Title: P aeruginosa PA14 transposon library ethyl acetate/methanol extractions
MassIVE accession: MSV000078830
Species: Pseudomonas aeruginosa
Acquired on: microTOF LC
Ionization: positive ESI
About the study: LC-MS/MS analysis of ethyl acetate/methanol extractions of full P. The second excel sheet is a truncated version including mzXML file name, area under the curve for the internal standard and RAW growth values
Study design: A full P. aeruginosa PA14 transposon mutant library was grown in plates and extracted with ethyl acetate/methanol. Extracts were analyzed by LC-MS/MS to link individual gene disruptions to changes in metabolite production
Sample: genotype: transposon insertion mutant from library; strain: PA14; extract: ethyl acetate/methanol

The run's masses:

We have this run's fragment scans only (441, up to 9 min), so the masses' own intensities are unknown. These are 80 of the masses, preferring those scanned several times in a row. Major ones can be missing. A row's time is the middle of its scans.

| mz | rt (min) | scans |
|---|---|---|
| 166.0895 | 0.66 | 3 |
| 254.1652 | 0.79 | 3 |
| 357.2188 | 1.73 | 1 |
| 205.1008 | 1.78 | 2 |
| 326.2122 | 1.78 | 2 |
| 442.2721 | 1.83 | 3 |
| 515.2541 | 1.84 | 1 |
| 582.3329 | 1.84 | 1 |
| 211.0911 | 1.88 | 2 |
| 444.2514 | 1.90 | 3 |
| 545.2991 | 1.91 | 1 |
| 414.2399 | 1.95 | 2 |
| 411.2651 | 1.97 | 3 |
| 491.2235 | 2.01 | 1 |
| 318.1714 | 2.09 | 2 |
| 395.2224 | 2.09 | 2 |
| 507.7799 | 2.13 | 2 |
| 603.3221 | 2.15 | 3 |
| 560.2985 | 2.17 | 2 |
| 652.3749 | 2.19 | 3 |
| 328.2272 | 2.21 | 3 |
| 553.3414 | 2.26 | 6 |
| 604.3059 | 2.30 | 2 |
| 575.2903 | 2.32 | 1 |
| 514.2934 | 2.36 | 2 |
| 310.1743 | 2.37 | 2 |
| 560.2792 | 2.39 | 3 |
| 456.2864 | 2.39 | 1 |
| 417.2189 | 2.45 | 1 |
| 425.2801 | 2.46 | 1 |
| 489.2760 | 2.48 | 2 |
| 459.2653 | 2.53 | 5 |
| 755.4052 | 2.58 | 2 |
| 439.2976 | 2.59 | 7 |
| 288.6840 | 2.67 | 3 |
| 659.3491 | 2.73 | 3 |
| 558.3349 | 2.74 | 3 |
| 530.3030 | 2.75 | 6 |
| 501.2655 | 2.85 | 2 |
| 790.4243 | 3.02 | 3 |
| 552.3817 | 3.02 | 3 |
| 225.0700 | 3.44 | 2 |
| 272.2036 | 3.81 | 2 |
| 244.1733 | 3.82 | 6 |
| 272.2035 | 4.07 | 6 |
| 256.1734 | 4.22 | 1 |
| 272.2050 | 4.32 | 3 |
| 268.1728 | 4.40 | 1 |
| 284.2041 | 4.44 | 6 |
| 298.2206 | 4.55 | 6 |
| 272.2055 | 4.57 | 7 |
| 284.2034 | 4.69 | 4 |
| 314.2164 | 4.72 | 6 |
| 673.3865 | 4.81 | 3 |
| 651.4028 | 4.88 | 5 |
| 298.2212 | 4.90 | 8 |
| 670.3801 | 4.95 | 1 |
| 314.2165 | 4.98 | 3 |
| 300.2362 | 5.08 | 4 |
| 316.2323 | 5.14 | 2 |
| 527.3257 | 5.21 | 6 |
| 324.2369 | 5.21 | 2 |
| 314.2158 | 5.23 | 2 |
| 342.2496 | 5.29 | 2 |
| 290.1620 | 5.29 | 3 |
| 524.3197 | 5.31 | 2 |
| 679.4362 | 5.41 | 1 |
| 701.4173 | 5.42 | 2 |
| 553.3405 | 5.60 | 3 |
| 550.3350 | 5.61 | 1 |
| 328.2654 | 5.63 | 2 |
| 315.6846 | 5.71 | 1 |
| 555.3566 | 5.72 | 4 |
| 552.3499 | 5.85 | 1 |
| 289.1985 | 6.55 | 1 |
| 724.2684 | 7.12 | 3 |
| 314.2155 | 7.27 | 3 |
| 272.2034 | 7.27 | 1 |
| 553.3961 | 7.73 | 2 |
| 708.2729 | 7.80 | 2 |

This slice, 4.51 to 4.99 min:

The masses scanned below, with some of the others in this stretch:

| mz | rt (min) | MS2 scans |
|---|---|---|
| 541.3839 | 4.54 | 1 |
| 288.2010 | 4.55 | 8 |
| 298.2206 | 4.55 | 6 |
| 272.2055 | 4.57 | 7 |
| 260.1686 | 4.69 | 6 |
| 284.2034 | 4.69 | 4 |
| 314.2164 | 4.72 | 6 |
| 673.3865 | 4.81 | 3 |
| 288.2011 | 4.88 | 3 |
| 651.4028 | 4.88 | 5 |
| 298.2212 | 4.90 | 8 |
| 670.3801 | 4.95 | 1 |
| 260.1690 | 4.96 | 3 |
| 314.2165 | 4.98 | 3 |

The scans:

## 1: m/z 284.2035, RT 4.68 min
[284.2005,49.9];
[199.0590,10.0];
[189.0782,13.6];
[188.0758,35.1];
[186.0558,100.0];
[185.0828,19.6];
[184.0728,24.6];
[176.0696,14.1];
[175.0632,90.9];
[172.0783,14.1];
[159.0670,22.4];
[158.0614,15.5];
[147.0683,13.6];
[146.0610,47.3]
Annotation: Tentative composition C19H26NO+. A better scan would help confirm this. Some main peaks are unassigned, so the spectrum may be mixed.

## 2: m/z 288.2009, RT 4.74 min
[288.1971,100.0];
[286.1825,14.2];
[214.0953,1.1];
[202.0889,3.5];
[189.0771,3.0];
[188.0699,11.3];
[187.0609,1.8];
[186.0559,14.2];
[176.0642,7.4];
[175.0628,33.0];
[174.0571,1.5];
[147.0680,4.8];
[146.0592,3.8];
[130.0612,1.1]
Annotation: Likely magnesium adduct ion: MgC14H29N2ONa+.

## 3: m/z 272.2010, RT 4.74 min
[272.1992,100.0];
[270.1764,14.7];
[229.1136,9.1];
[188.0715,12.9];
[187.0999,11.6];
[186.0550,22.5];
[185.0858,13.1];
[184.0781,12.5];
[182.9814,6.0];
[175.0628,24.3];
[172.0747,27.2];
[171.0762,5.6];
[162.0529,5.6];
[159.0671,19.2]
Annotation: [M+H]+ of C18H25NO; a weak lead is 2-Nonylquinolin-4(1h)-One, CCCCCCCCCc1cc(=O)c2ccccc2[nH]1 or something close to it.

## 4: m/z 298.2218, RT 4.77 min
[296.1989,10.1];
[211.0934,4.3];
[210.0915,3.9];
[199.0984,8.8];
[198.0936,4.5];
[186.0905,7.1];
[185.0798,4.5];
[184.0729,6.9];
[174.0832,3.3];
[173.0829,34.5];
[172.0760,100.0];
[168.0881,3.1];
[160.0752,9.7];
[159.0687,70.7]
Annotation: [M+H]+ of C20H27NO; a weak lead is CCCCCCCCC=CCc1cc(=O)c2ccccc2[nH]1 or something close to it.
Annotated peaks:
- 160.0752 C10H10NO+
- 172.0760 C11H10NO+
- 186.0905 C12H12NO+
- 198.0936 C13H12NO+

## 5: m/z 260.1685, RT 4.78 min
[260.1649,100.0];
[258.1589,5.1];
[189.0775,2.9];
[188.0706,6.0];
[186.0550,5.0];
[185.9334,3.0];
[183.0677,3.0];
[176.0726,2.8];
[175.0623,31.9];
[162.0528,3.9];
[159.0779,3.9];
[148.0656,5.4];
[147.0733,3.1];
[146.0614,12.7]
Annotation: C16H22NO2+; most likely C16H21NO2 as [M+H]+. No structure assigned.
Annotated peaks:
- 146.0614 C9H8NO+
- 176.0726 C10H10NO2+ loss of C6H12
- 188.0706 C11H10NO2+ loss of C5H12
Possible structures for C16H21NO2 [M+H]+ (probability):
- 2-heptyl-3-hydroxy-4(1H)-Quinolone, CCCCCCCc1nc2ccccc2c(O)c1O 0.30
- something else 0.70

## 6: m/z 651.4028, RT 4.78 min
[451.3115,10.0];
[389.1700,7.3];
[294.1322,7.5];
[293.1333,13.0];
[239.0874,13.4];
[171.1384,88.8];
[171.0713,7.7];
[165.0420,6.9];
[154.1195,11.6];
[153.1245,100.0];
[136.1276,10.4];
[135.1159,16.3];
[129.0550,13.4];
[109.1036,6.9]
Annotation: Tentative composition C32H59O13+. A better scan would help confirm this.
Annotated peaks:
- 129.0550 C6H9O3+
- 135.1159 C10H15+
- 171.1384 C10H19O2+
- 239.0874 C19H11+
- 293.1333 C23H17+
Possible structures for C32H58O13 [M+H]+ (probability):
- Rha-Rha-C10-C10, CCCCCCCC(CC(=O)O)OC(=O)CC(CCCCCCC)OC1OC(C)C(O)C(O)C1OC1OC(C)C(O)C(O)C1O 0.22
- CCCCCCCC(CC(=O)O)OC(=O)CC(CCCCCCC)OC1OC(C)C(O)C(OC2OC(C)C(O)C(O)C2O)C1O 0.22
- CCCCCCCC(CC(=O)O)OC(=O)CC(CCCCCCC)OC1(OC2OC(C)C(O)C(O)C2O)COC(C)C(O)C1O 0.04
- something else 0.52

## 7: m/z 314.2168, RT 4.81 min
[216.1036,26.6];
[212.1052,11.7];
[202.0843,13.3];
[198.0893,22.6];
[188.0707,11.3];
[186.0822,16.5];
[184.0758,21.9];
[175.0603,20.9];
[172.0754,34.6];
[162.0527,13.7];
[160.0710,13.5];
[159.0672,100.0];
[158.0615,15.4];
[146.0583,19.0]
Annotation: Tentative composition C20H28NO2+.
Annotated peaks:
- 146.0583 C9H8NO+
- 158.0615 C10H8NO+
- 172.0754 C11H10NO+
- 184.0758 C12H10NO+
- 188.0707 C11H10NO2+
- 198.0893 C13H12NO+
- 202.0843 C12H12NO2+
- 212.1052 C14H14NO+
- 216.1036 C13H14NO2+ loss of C7H14

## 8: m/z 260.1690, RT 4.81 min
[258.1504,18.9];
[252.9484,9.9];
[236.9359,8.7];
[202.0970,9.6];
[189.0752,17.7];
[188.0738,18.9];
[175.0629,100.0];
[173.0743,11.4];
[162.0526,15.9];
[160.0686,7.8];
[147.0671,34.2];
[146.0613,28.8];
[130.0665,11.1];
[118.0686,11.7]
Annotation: Likely calcium adduct ion: CaC15H26N+. A better scan would help confirm this.

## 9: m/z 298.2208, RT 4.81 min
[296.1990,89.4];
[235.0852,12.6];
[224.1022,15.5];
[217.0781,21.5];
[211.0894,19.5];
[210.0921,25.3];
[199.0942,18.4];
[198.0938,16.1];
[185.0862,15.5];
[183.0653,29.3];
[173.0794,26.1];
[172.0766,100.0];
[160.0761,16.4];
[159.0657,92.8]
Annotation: Tentative composition C20H28NO+. A better scan would help confirm this.

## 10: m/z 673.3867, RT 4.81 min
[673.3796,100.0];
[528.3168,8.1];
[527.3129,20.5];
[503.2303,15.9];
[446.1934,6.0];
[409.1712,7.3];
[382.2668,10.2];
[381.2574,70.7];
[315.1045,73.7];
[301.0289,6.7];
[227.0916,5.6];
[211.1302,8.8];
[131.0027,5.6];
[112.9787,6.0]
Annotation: Tentative composition C32H58NaO13+. A better scan would help confirm this.
Annotated peaks:
- 211.1302 C10H20NaO3+
- 381.2574 C20H38NaO5+
- 527.3129 C26H48NaO9+
- 673.3796 C32H58NaO13+ (precursor)
Possible structures for C32H58O13 [M+Na]+ (probability):
- Rha-Rha-C10-C10, CCCCCCCC(CC(=O)O)OC(=O)CC(CCCCCCC)OC1OC(C)C(O)C(O)C1OC1OC(C)C(O)C(O)C1O 0.21
- CCCCCCCC(CC(=O)O)OC(=O)CC(CCCCCCC)OC1OC(C)C(O)C(OC2OC(C)C(O)C(O)C2O)C1O 0.05
- CCCCCC(C)C(CC(=O)O)OC(=O)CC(OC1OC(C)C(O)C(O)C1OC1OC(C)C(O)C(O)C1O)C(C)CCCCC 0.03
- something else 0.71

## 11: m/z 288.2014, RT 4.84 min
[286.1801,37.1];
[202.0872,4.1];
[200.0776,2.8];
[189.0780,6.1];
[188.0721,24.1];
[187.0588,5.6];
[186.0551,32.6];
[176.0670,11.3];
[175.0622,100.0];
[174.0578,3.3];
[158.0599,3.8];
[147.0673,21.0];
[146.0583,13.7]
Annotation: Likely magnesium adduct ion: MgC14H29N2ONa+.

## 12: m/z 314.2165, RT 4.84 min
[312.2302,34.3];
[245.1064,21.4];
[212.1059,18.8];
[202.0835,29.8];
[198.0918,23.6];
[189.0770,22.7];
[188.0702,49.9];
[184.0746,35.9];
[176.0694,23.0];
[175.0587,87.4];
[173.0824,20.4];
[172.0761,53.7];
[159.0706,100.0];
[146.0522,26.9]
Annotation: Reads as metal adduct ion. A better scan would help confirm this.

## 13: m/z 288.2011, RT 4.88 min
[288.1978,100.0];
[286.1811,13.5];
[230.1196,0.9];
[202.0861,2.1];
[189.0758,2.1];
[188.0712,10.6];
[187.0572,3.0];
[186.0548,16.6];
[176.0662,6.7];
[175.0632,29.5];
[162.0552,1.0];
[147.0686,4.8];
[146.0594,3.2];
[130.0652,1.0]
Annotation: Likely calcium adduct ion: CaC17H30N+.

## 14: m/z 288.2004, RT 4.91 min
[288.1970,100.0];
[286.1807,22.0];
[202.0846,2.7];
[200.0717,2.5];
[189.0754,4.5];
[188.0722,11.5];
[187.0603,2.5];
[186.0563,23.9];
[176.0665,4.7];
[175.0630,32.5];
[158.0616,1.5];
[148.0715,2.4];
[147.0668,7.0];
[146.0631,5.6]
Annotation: Likely calcium adduct ion: CaC17H30N+.

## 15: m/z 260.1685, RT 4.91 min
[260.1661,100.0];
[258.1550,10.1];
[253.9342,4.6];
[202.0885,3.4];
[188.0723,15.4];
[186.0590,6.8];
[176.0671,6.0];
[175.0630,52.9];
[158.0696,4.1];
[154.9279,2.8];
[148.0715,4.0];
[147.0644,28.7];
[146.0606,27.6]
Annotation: Likely calcium adduct ion: CaC15H26N+. A better scan would help confirm this.

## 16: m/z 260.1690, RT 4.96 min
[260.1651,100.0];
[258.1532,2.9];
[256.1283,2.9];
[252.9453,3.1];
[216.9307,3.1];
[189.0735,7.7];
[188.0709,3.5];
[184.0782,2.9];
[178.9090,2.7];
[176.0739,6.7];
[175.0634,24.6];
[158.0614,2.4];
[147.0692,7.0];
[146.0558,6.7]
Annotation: Likely calcium adduct ion: CaC15H26N+. A better scan would help confirm this.

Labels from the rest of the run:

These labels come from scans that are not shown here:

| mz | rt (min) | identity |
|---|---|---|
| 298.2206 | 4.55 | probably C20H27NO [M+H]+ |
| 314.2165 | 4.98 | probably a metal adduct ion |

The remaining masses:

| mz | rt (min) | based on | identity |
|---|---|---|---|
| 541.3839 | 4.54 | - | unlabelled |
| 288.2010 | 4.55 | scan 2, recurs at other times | probably a magnesium adduct ion (perhaps background, or a peak's tail) |
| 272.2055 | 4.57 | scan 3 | tentatively 2-Nonylquinolin-4(1h)-One or an isomer, C18H25NO [M+H]+ |
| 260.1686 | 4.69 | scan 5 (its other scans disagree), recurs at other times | probably C16H21NO2 [M+H]+ (perhaps background, or a peak's tail) |
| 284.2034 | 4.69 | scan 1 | tentatively C19H26NO+ (the spectrum may be mixed) |
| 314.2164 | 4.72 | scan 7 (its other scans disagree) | tentatively C20H28NO2+ |
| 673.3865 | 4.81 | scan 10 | tentatively C32H58NaO13+ |
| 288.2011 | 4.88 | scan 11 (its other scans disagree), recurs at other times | probably a magnesium adduct ion (perhaps background, or a peak's tail) |
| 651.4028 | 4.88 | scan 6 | tentatively C32H59O13+ |
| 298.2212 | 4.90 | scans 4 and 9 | tentatively CCCCCCCCC=CCc1cc(=O)c2ccccc2[nH]1 or an isomer, C20H27NO [M+H]+ |
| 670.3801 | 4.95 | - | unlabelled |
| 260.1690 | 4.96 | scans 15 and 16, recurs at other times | probably a calcium adduct ion (perhaps background, or a peak's tail) |